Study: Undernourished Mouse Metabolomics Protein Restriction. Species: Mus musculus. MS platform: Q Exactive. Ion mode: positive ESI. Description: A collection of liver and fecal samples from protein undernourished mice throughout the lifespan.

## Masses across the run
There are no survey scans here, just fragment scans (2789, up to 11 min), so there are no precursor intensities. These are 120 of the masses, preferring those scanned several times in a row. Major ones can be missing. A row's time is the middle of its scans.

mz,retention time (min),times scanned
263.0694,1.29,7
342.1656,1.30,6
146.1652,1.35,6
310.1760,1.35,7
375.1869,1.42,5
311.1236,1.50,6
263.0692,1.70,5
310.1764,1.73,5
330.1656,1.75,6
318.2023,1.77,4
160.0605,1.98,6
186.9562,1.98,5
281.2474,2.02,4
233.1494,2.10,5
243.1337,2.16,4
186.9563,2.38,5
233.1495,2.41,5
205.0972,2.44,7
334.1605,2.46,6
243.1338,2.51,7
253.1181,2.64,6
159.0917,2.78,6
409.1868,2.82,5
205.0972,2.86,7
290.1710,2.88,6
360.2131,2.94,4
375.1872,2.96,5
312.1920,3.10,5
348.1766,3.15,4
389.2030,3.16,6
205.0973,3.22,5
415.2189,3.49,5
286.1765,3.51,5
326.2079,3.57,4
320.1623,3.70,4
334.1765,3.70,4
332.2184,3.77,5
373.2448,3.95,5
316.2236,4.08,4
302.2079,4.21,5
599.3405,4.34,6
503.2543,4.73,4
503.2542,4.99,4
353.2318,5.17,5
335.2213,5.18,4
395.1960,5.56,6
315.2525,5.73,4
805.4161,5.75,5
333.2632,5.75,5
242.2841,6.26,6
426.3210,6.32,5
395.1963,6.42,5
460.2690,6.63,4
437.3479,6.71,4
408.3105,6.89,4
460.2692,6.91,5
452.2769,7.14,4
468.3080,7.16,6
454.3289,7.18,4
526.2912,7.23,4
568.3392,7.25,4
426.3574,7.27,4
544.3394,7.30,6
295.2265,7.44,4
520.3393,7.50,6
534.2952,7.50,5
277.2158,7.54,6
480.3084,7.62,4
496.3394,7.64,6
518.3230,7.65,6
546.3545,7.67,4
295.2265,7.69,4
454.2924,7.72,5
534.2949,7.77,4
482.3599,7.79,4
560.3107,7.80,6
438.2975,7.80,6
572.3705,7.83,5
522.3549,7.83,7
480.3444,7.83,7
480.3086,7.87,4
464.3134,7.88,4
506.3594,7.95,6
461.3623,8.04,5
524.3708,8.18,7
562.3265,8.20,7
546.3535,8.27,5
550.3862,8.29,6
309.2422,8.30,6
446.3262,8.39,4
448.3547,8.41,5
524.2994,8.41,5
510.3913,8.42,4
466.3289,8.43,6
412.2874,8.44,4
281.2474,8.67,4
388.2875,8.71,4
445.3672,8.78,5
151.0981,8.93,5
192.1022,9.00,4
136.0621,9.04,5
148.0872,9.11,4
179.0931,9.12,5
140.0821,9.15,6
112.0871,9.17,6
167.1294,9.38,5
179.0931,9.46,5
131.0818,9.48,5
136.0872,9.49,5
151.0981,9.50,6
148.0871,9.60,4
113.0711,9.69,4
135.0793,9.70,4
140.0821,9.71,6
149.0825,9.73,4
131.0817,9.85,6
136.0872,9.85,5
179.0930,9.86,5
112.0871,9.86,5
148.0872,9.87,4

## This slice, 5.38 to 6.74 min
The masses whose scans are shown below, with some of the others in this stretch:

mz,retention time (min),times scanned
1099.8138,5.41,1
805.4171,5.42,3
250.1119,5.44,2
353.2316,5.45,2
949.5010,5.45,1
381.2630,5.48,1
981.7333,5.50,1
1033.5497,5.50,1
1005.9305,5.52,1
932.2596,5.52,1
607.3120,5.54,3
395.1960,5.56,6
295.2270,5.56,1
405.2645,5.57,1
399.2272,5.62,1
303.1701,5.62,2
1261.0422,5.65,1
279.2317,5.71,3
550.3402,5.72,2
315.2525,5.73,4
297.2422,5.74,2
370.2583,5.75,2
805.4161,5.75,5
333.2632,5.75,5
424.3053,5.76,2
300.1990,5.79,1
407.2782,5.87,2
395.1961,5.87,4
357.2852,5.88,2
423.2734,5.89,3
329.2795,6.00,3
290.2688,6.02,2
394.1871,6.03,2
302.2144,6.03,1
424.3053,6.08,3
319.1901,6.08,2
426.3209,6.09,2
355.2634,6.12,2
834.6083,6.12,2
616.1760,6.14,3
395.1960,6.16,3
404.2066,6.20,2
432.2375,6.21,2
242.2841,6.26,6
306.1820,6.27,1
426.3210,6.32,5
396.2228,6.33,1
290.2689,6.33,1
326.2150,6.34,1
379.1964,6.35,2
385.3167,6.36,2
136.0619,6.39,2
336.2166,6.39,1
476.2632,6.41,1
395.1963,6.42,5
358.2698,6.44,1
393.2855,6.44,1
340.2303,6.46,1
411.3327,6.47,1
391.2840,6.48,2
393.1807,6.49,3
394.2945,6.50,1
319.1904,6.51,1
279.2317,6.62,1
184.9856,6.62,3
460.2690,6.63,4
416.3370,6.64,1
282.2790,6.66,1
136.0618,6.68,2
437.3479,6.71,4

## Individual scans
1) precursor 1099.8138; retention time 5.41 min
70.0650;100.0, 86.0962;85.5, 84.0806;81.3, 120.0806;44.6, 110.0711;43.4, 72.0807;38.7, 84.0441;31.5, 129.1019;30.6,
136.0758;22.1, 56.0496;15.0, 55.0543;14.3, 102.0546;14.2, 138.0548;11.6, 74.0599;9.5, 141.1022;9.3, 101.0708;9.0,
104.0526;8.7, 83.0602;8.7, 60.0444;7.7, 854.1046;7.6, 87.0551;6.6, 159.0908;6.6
Fragments with one fitting formula: 159.0908 C10H11N2+, 141.1022 C7H13N2O+, 138.0548 C7H8NO2+, 136.0758 C8H10NO+, 120.0806 C8H10N+, 110.0711 C5H8N3+, 102.0546 C4H8NO2+, 101.0708 C4H9N2O+, 87.0551 C3H7N2O+, 86.0962 C5H12N+, 84.0806 C5H10N+, 84.0441 C4H6NO+, 83.0602 C4H7N2+, 74.0599 C3H8NO+, 72.0807 C4H10N+, 70.0650 C4H8N+, 60.0444 C2H6NO+, 56.0496 C3H6N+, 55.0543 C4H7+.

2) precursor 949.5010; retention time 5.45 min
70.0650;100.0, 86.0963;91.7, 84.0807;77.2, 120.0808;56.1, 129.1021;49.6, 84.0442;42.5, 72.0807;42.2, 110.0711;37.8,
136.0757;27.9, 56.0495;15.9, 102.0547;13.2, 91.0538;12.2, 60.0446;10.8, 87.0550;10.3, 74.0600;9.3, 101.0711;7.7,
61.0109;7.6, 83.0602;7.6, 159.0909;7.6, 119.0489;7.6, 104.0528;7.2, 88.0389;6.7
Fragments with one fitting formula: 159.0909 C10H11N2+, 136.0757 C8H10NO+, 129.1021 C6H13N2O+, 120.0808 C8H10N+, 110.0711 C5H8N3+, 102.0547 C4H8NO2+, 101.0711 C4H9N2O+, 91.0538 C7H7+, 88.0389 C3H6NO2+, 87.0550 C3H7N2O+, 86.0963 C5H12N+, 84.0807 C5H10N+, 84.0442 C4H6NO+, 83.0602 C4H7N2+, 74.0600 C3H8NO+, 72.0807 C4H10N+, 70.0650 C4H8N+, 60.0446 C2H6NO+, 56.0495 C3H6N+.

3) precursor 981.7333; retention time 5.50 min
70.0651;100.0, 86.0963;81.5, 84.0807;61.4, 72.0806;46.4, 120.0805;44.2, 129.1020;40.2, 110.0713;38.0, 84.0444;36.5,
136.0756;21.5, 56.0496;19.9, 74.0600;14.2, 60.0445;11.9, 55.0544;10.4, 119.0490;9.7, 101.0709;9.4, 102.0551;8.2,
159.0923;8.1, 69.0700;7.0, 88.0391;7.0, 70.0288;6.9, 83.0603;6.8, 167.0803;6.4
Fragments with one fitting formula: 136.0756 C8H10NO+, 129.1020 C6H13N2O+, 120.0805 C8H10N+, 102.0551 C4H8NO2+, 101.0709 C4H9N2O+, 88.0391 C3H6NO2+, 86.0963 C5H12N+, 84.0807 C5H10N+, 84.0444 C4H6NO+, 83.0603 C4H7N2+, 74.0600 C3H8NO+, 72.0806 C4H10N+, 70.0651 C4H8N+, 70.0288 C3H4NO+, 69.0700 C5H9+, 60.0445 C2H6NO+, 56.0496 C3H6N+, 55.0544 C4H7+.

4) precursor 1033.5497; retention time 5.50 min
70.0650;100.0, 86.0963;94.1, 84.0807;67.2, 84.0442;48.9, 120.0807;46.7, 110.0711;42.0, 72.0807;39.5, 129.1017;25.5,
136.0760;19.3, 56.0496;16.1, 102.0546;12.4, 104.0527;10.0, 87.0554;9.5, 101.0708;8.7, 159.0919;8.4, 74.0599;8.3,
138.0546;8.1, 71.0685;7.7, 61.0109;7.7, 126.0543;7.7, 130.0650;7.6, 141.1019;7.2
Ion formula probably C55H73N10O10+.
Peak assignments:
  159.0919 C10H11N2+
  141.1019 C7H13N2O+
  138.0546 C7H8NO2+
  136.0760 C8H10NO+
  130.0650 C9H8N+
  129.1017 C6H13N2O+
  126.0543 C6H8NO2+
  120.0807 C8H10N+
  110.0711 C5H8N3+
  102.0546 C4H8NO2+
  101.0708 C4H9N2O+
  87.0554 C3H7N2O+
  86.0963 C5H12N+
  84.0807 C5H10N+
  84.0442 C4H6NO+
  74.0599 C3H8NO+
  72.0807 C4H10N+
  70.0650 C4H8N+
  56.0496 C3H6N+

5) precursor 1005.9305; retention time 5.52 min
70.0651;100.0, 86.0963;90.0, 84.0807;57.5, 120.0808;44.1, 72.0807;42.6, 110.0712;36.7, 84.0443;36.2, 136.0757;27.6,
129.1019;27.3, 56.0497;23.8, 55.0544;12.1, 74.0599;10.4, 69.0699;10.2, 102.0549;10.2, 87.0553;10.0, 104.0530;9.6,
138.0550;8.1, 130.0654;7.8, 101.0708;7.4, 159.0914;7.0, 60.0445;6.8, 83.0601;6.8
Fragments with one fitting formula: 159.0914 C10H11N2+, 138.0550 C7H8NO2+, 136.0757 C8H10NO+, 130.0654 C9H8N+, 120.0808 C8H10N+, 110.0712 C5H8N3+, 102.0549 C4H8NO2+, 101.0708 C4H9N2O+, 87.0553 C3H7N2O+, 86.0963 C5H12N+, 84.0807 C5H10N+, 84.0443 C4H6NO+, 83.0601 C4H7N2+, 74.0599 C3H8NO+, 72.0807 C4H10N+, 70.0651 C4H8N+, 69.0699 C5H9+, 60.0445 C2H6NO+, 56.0497 C3H6N+, 55.0544 C4H7+.

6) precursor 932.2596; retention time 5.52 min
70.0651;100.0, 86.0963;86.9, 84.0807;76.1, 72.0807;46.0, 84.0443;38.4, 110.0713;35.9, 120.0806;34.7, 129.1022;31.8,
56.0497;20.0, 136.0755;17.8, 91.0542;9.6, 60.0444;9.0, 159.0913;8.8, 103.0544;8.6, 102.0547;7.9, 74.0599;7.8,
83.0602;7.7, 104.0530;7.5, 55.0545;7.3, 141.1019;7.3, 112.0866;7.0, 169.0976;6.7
Fragments with one fitting formula: 159.0913 C10H11N2+, 136.0755 C8H10NO+, 129.1022 C6H13N2O+, 120.0806 C8H10N+, 112.0866 C5H10N3+, 110.0713 C5H8N3+, 103.0544 C8H7+, 102.0547 C4H8NO2+, 91.0542 C7H7+, 86.0963 C5H12N+, 84.0807 C5H10N+, 84.0443 C4H6NO+, 83.0602 C4H7N2+, 74.0599 C3H8NO+, 72.0807 C4H10N+, 70.0651 C4H8N+, 60.0444 C2H6NO+, 56.0497 C3H6N+, 55.0545 C4H7+.

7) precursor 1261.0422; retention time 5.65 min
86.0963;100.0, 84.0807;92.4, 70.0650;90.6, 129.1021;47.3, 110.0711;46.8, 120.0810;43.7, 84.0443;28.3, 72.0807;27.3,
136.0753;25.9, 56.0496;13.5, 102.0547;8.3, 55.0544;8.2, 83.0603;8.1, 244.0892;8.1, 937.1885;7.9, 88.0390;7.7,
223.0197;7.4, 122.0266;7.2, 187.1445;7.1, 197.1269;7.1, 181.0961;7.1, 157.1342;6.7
Fragments with one fitting formula: 129.1021 C6H13N2O+, 120.0810 C8H10N+, 110.0711 C5H8N3+, 102.0547 C4H8NO2+, 88.0390 C3H6NO2+, 86.0963 C5H12N+, 84.0807 C5H10N+, 84.0443 C4H6NO+, 83.0603 C4H7N2+, 72.0807 C4H10N+, 70.0650 C4H8N+, 56.0496 C3H6N+, 55.0544 C4H7+.

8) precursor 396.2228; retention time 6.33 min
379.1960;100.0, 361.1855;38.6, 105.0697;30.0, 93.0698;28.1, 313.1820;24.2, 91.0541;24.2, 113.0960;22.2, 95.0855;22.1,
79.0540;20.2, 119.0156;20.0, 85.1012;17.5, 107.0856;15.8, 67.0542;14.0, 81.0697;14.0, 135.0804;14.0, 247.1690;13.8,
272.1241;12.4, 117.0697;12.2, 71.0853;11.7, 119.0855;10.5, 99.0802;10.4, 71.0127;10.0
Precursor loses NH3 to 379.1960, H2O + NH3 to 361.1855. Formula candidates: C17H34NO9+ 0.85. If right, neutral C17H30O9, [M+NH4]+. Assuming C17H34NO9+: assigned ions: 379.1960 C17H31O9+, 361.1855 C17H29O8+, 247.1690 C16H23O2+, 135.0804 C9H11O+, 119.0855 C9H11+, 117.0697 C9H9+, 113.0960 C7H13O+, 107.0856 C8H11+, 105.0697 C8H9+, 99.0802 C6H11O+, 95.0855 C7H11+, 93.0698 C7H9+, 91.0541 C7H7+, 85.1012 C6H13+, 81.0697 C6H9+, 79.0540 C6H7+, 71.0853 C5H11+, 71.0127 C3H3O2+, 67.0542 C5H7+.

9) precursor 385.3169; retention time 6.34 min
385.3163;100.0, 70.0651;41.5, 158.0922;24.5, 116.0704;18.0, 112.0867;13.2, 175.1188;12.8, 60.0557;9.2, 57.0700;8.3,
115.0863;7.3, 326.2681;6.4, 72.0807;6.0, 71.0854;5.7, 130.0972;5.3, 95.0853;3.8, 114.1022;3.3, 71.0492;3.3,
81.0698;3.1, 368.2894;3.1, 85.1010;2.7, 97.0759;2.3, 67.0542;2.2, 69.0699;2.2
Neutral formula C20H40N4O3 ([M+H]+); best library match C14:0 N-Acyl Arginine, SMILES CCCCCCCCCCCCCC(=O)NC(CCCN=C(N)N)C(=O)O. Chain, branch and double-bond positions are not determined.
Peak assignments:
  385.3163 C20H41N4O3+ (precursor)
  368.2894 C20H38N3O3+
  326.2681 C19H36NO3+
  175.1188 C6H15N4O2+
  158.0922 C6H12N3O2+
  130.0972 C5H12N3O+
  116.0704 C5H10NO2+
  115.0863 C5H11N2O+
  114.1022 C5H12N3+
  112.0867 C5H10N3+
  97.0759 C5H9N2+
  95.0853 C7H11+
  85.1010 C6H13+
  81.0698 C6H9+
  72.0807 C4H10N+
  71.0854 C5H11+
  71.0492 C4H7O+
  70.0651 C4H8N+
  69.0699 C5H9+
  67.0542 C5H7+
  57.0700 C4H9+

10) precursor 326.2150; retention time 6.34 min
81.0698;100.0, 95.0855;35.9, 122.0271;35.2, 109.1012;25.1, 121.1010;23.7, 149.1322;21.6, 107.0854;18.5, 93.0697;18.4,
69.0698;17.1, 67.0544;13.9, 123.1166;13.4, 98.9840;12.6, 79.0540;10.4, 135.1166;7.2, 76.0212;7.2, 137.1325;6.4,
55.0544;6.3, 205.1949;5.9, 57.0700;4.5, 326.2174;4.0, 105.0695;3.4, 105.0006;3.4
[M+H]+ of C18H31NO2S, probably S-farnesylcysteine, CC(C)=CCCC(C)=CCCC(C)=CCSCC(N)C(=O)O.
Possible structures for C18H31NO2S [M+H]+ (probability):
  S-farnesylcysteine, CC(C)=CCCC(C)=CCCC(C)=CCSCC(N)C(=O)O (0.70)
  CC(C)=CCCC(C)=CCCC(C)=CCNC(CS)C(=O)O (0.08)
  something else (0.22)
Peak assignments:
  326.2174 C18H32NO2S+ (precursor)
  205.1949 C15H25+ from *CC=C(C)CCC=C(C)CCC=C(C)C
  149.1322 C11H17+
  137.1325 C10H17+ from *CC=C(C)CCC=C(C)C
  135.1166 C10H15+
  123.1166 C9H15+ from *C=C(C)CCC=C(C)C
  122.0271 C3H8NO2S+
  121.1010 C9H13+
  109.1012 C8H13+
  107.0854 C8H11+
  95.0855 C7H11+
  93.0697 C7H9+
  81.0698 C6H9+
  79.0540 C6H7+
  76.0212 C2H6NS+
  69.0698 C5H9+ from *CC=C(C)C
  67.0544 C5H7+
  57.0700 C4H9+ from *C=C(C)C
  55.0544 C4H7+ from *C=C(C)C

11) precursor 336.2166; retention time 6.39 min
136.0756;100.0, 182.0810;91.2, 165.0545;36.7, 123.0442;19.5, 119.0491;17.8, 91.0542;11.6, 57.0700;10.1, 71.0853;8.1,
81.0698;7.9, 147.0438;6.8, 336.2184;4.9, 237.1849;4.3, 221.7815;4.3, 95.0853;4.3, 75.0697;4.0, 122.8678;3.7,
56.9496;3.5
Neutral formula C19H29NO4 ([M+H]+); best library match C10:0 N-Acyl Tyrosine, SMILES CCCCCCCCCC(=O)NC(Cc1ccc(O)cc1)C(=O)O.
Peak assignments:
  336.2184 C19H30NO4+ (precursor)
  182.0810 C9H12NO3+ from *NC(Cc1ccc(O)cc1)C(=O)O
  165.0545 C9H9O3+ from *C(Cc1ccc(O)cc1)C(=O)O
  147.0438 C9H7O2+
  136.0756 C8H10NO+ tyrosine immonium
  123.0442 C7H7O2+
  119.0491 C8H7O+
  95.0853 C7H11+
  91.0542 C7H7+ benzyl/tropylium
  81.0698 C6H9+
  71.0853 C5H11+ from *CCCCC
  57.0700 C4H9+ from *CCCC

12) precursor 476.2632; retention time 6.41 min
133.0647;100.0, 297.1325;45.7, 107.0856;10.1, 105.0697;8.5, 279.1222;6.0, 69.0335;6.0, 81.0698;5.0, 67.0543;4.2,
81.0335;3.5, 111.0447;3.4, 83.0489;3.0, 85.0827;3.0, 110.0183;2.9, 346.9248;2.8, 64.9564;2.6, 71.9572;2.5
Ion formula probably C26H38NO7+.
Peak assignments:
  297.1325 C15H21O6+
  279.1222 C15H19O5+
  133.0647 C9H9O+
  107.0856 C8H11+
  105.0697 C8H9+
  81.0698 C6H9+
  69.0335 C4H5O+
  67.0543 C5H7+

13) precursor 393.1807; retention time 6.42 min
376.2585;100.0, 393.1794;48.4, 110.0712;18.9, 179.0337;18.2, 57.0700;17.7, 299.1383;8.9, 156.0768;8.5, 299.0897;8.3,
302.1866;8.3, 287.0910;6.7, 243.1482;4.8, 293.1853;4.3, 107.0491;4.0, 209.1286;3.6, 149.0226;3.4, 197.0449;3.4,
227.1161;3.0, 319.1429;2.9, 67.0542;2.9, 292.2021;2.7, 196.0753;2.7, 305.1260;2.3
Fragments with one fitting formula: 110.0712 C5H8N3+, 57.0700 C4H9+.

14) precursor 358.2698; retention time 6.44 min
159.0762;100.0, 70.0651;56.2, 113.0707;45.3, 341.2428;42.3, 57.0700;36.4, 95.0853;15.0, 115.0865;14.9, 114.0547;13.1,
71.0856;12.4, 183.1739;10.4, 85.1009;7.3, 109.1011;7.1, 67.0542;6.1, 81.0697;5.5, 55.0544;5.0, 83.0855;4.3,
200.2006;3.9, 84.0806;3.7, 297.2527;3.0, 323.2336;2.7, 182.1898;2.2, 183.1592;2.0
Neutral formula C18H35N3O4 ([M+H]+); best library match Citrulline-C12:0, SMILES CCCCCCCCCCCC(=O)NC(CCCNC(N)=O)C(=O)O. The spectrum does not place double bonds or branches.
Peak assignments:
  200.2006 C12H26NO+
  183.1739 C12H23O+
  182.1898 C12H24N+
  159.0762 C6H11N2O3+
  115.0865 C5H11N2O+
  114.0547 C5H8NO2+
  113.0707 C5H9N2O+
  109.1011 C8H13+
  95.0853 C7H11+
  85.1009 C6H13+
  83.0855 C6H11+
  81.0697 C6H9+
  71.0856 C5H11+
  70.0651 C4H8N+
  67.0542 C5H7+
  57.0700 C4H9+
  55.0544 C4H7+

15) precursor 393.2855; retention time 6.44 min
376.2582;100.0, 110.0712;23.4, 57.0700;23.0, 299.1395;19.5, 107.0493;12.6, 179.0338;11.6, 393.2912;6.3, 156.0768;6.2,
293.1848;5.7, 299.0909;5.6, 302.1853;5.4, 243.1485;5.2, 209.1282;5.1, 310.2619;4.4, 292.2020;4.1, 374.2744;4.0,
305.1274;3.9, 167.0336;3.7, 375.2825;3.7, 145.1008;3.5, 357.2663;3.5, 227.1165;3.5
Tentatively CC(C)(C)C(=O)Nc1cc(NC(=O)C(C)(C)C)cc(NC(=O)C(C)(C)C)c1 (C21H33N3O3, [M+NH4]+).
Possible structures for C21H33N3O3 [M+NH4]+ (probability):
  CC(C)(C)C(=O)Nc1cc(NC(=O)C(C)(C)C)cc(NC(=O)C(C)(C)C)c1 (0.58)
  something else (0.42)
Peak assignments:
  376.2582 C21H34N3O3+
  293.1848 C16H25N2O3+
  292.2020 C16H26N3O2+
  209.1282 C11H17N2O2+
  156.0768 C6H10N3O2+
  110.0712 C5H8N3+
  107.0493 C7H7O+
  57.0700 C4H9+

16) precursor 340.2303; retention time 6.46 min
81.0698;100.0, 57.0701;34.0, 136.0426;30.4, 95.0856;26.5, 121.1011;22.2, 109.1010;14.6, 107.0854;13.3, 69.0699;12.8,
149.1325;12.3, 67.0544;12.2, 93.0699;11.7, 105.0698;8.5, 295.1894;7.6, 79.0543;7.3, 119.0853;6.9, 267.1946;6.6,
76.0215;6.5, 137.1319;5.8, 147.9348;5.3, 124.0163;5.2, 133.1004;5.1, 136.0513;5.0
[M+H]+ of C19H33NO2S, probably S-[(2E,6E)-farnesyl]-cysteine methyl ester, COC(=O)C(N)CSCC=C(C)CCC=C(C)CCC=C(C)C.
Possible structures for C19H33NO2S [M+H]+ (probability):
  S-[(2E,6E)-farnesyl]-cysteine methyl ester, COC(=O)C(N)CSCC=C(C)CCC=C(C)CCC=C(C)C (0.74)
  something else (0.26)
Peak assignments:
  149.1325 C11H17+
  137.1319 C10H17+ from *CC=C(C)CCC=C(C)C
  136.0426 C4H10NO2S+ from *SCC(N)C(=O)OC
  133.1004 C10H13+
  121.1011 C9H13+
  119.0853 C9H11+
  109.1010 C8H13+
  107.0854 C8H11+
  105.0698 C8H9+
  95.0856 C7H11+
  93.0699 C7H9+
  81.0698 C6H9+
  79.0543 C6H7+
  76.0215 C2H6NS+
  69.0699 C5H9+ from *CC=C(C)C
  67.0544 C5H7+
  57.0701 C4H9+ from *C=C(C)C

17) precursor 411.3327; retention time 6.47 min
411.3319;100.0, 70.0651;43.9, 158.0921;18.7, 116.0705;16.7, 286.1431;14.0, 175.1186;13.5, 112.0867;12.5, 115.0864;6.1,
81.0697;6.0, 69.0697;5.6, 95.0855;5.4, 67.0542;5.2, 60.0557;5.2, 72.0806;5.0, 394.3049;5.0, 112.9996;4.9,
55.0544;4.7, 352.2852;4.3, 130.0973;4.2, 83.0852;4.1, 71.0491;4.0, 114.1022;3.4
Tentatively the lipid FA 16:1 amide of arginine (C22H42N4O3, [M+H]+).
Peak assignments:
  411.3319 C22H43N4O3+ (precursor)
  394.3049 C22H40N3O3+
  352.2852 C21H38NO3+
  175.1186 C6H15N4O2+
  158.0921 C6H12N3O2+
  130.0973 C5H12N3O+
  116.0705 C5H10NO2+
  115.0864 C5H11N2O+
  114.1022 C5H12N3+
  112.0867 C5H10N3+
  95.0855 C7H11+
  83.0852 C6H11+
  81.0697 C6H9+
  72.0806 C4H10N+
  71.0491 C4H7O+
  70.0651 C4H8N+
  69.0697 C5H9+
  67.0542 C5H7+
  55.0544 C4H7+

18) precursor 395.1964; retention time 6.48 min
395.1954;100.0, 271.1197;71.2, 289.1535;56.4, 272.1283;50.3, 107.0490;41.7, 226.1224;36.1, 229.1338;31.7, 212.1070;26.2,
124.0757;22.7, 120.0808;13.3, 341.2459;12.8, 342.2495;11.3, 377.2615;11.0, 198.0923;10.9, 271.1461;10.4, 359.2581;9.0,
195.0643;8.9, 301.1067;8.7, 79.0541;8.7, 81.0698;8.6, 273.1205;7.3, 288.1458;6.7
C23H27N2O4+; most likely C23H26N2O4 as [M+H]+. No structure assigned.
Peak assignments:
  395.1954 C23H27N2O4+ (precursor)
  289.1535 C16H21N2O3+
  272.1283 C16H18NO3+
  271.1197 C16H17NO3+•
  229.1338 C14H17N2O+
  226.1224 C15H16NO+
  212.1070 C14H14NO+
  195.0643 C10H11O4+
  124.0757 C7H10NO+
  120.0808 C8H10N+
  107.0490 C7H7O+
  81.0698 C6H9+
  79.0541 C6H7+

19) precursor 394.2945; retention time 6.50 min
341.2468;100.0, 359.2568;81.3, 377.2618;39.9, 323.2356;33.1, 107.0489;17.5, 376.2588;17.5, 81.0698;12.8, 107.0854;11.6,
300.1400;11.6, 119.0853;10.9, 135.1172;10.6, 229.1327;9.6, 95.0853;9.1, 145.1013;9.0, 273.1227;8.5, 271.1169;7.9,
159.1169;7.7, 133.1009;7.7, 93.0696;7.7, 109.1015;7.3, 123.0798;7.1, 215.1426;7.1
C23H40NO4+; most likely C23H36O4 as [M+NH4]+. No structure assigned.
Possible structures for C23H36O4 [M+NH4]+ (probability):
  CC(CCC(=O)O)C1CCC2C3CCC4CC(O)CCC4(C)C3CC3OC312 (0.08)
  Nor-3k, 7a-COOH, CC(CC(=O)O)C1CCC2C3C(O)CC4CC(=O)CCC4(C)C3CCC12C (0.06)
  CC(CC(=O)O)C1CCC2C3CC(O)C4CC(=O)CCC4(C)C3CCC12C (0.04)
  something else (0.82)
Peak assignments:
  376.2588 C23H36O4+•
  359.2568 C23H35O3+
  341.2468 C23H33O2+
  323.2356 C23H31O+
  215.1426 C15H19O+
  159.1169 C12H15+
  145.1013 C11H13+
  135.1172 C10H15+
  133.1009 C10H13+
  123.0798 C8H11O+
  119.0853 C9H11+
  109.1015 C8H13+
  107.0854 C8H11+
  107.0489 C7H7O+
  95.0853 C7H11+
  93.0696 C7H9+
  81.0698 C6H9+

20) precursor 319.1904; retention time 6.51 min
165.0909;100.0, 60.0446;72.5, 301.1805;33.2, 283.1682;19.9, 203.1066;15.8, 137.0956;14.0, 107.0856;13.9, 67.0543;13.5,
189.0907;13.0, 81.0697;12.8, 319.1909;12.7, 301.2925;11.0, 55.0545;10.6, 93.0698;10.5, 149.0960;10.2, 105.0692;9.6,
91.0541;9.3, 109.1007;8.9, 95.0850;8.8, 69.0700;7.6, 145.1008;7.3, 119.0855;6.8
C19H27O4+; most likely C19H26O4 as [M+H]+. No structure assigned.
Possible structures for C19H26O4 [M+H]+ (probability):
  Cc1c(C)c2c(c(C)c1O)C=CC(C)(CCCC(C)C(=O)O)O2 (in silico) (0.12)
  something else (0.88)
Peak assignments:
  319.1909 C19H27O4+ (precursor)
  301.1805 C19H25O3+
  283.1682 C19H23O2+
  203.1066 C13H15O2+
  189.0907 C12H13O2+
  165.0909 C10H13O2+
  149.0960 C10H13O+
  145.1008 C11H13+
  137.0956 C9H13O+
  119.0855 C9H11+
  109.1007 C8H13+
  107.0856 C8H11+
  105.0692 C8H9+
  95.0850 C7H11+
  93.0698 C7H9+
  91.0541 C7H7+
  81.0697 C6H9+
  69.0700 C5H9+
  67.0543 C5H7+
  55.0545 C4H7+

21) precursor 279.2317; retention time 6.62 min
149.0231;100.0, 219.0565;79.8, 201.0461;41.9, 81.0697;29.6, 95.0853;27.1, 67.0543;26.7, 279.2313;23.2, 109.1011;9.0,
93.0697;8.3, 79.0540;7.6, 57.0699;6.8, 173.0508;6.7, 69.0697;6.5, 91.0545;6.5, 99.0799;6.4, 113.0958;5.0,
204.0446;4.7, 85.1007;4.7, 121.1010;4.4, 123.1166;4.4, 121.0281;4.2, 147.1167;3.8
The ion is C18H31O2+.

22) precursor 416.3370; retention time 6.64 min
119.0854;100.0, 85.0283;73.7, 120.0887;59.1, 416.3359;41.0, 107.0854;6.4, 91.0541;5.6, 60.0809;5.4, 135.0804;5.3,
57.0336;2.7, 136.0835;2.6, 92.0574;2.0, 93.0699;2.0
CAR 16:0;O, C23H45NO5, [M+H]+; acylcarnitine by its class-specific fragments.
Peak assignments:
  416.3359 C23H46NO5+ (precursor)
  135.0804 C9H11O+
  119.0854 C9H11+
  107.0854 C8H11+
  91.0541 C7H7+
  85.0283 C4H5O2+
  60.0809 C3H10N+

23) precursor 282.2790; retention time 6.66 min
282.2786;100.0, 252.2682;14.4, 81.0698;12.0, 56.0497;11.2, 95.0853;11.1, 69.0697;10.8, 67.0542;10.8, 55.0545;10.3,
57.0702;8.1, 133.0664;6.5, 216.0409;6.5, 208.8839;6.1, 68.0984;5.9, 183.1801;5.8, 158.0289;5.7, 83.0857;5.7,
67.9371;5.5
The ion is C18H36NO+.
Peak assignments:
  282.2786 C18H36NO+ (precursor)
  252.2682 C17H34N+
  95.0853 C7H11+
  83.0857 C6H11+
  81.0698 C6H9+
  69.0697 C5H9+
  67.0542 C5H7+
  57.0702 C4H9+
  56.0497 C3H6N+
  55.0545 C4H7+

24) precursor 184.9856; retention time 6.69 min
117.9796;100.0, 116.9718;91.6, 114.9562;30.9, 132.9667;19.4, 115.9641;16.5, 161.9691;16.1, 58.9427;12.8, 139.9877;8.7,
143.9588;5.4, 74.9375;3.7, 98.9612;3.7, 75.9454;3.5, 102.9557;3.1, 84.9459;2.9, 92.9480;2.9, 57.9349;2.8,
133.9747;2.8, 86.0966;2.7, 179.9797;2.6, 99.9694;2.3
Likely inorganic or metal-containing ion.

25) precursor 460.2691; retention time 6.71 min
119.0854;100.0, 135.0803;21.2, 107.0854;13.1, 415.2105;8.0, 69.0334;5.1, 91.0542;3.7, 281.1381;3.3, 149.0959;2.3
Ion formula probably C26H38NO6+. A better scan would help confirm this.
Peak assignments:
  415.2105 C24H31O6+
  135.0803 C9H11O+
  119.0854 C9H11+
  107.0854 C8H11+
  69.0334 C4H5O+

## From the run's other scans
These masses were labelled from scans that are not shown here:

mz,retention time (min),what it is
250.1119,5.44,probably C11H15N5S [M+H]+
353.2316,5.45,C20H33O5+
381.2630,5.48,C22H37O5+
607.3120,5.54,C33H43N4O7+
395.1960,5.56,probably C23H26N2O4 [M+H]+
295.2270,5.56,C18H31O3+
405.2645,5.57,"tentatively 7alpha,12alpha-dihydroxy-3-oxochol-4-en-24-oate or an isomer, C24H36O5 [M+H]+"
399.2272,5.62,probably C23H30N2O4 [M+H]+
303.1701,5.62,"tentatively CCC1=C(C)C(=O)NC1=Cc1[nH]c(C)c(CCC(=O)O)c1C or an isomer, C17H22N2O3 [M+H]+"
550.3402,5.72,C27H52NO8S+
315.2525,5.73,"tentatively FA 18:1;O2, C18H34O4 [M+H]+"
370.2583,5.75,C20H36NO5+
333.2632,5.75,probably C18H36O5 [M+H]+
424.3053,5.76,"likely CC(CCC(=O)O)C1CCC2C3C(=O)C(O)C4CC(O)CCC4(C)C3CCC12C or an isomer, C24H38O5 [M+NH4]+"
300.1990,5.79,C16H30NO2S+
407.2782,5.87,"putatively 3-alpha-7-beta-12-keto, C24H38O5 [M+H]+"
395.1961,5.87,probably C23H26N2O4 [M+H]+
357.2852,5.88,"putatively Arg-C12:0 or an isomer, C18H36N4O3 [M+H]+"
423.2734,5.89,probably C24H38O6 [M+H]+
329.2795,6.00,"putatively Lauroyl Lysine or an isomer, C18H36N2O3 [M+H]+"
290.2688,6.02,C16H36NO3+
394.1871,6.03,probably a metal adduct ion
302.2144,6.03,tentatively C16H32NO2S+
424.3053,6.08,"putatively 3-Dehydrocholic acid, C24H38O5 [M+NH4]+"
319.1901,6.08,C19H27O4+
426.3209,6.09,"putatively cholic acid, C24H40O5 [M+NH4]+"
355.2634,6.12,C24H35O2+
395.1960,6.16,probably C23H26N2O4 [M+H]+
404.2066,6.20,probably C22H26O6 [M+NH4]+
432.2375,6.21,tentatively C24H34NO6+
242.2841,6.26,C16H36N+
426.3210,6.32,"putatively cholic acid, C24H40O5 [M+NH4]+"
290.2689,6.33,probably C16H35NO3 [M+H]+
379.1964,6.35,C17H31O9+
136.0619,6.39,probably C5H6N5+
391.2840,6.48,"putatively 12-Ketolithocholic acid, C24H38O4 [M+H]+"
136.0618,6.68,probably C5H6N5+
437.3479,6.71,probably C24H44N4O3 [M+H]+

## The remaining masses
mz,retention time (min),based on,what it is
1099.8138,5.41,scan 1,unknown
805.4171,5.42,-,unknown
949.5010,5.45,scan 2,unknown
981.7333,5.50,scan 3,unknown
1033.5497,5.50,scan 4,tentatively C55H73N10O10+
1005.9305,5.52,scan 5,unknown
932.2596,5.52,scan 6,unknown
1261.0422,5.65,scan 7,unknown
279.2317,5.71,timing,probably [M+H-2H2O]+ of the molecule that gives 315.2525 (tentatively FA 18:1;O2)
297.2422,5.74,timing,probably [M+H-H2O]+ of the molecule that gives 315.2525 (tentatively FA 18:1;O2)
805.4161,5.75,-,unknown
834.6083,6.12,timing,probably [2M+NH4]+ of the molecule that gives 426.3209 (putatively cholic acid)
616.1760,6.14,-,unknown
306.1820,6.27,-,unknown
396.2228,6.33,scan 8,unknown
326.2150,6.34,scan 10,"likely S-farnesylcysteine, C18H31NO2S [M+H]+"
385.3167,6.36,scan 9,"putatively C14:0 N-Acyl Arginine or an isomer, C20H40N4O3 [M+H]+"
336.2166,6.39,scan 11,"putatively C10:0 N-Acyl Tyrosine, C19H29NO4 [M+H]+"
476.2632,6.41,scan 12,tentatively C26H38NO7+
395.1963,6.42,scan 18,probably C23H26N2O4 [M+H]+
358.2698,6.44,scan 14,"putatively Citrulline-C12:0 or an isomer, C18H35N3O4 [M+H]+"
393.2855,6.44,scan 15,"tentatively CC(C)(C)C(=O)Nc1cc(NC(=O)C(C)(C)C)cc(NC(=O)C(C)(C)C)c1, C21H33N3O3 [M+NH4]+, usually a lab contaminant"
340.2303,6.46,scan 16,"likely S-[(2E,6E)-farnesyl]-cysteine methyl ester, C19H33NO2S [M+H]+"
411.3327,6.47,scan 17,"tentatively FA 16:1 amide of arginine, C22H42N4O3 [M+H]+"
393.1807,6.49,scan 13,unknown
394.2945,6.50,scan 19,probably C23H36O4 [M+NH4]+
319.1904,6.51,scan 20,probably C19H26O4 [M+H]+
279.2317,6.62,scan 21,probably C18H31O2+
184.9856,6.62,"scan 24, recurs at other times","probably an inorganic or metal-containing ion (perhaps background, or a peak's tail)"
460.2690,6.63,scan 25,tentatively C26H38NO6+
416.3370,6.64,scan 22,"CAR 16:0;O, C23H45NO5 [M+H]+"
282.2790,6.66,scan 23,C18H36NO+

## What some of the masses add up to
- At 5.73 min, 3 masses probably come from one molecule, tentatively FA 18:1;O2 (C18H34O4): 315.2525 [M+H]+, 297.2422 [M+H-H2O]+ and 279.2317 [M+H-2H2O]+.
- At 6.09 min, 2 masses probably come from one molecule, putatively cholic acid (C24H40O5): 426.3209 [M+NH4]+ and 834.6083 [2M+NH4]+.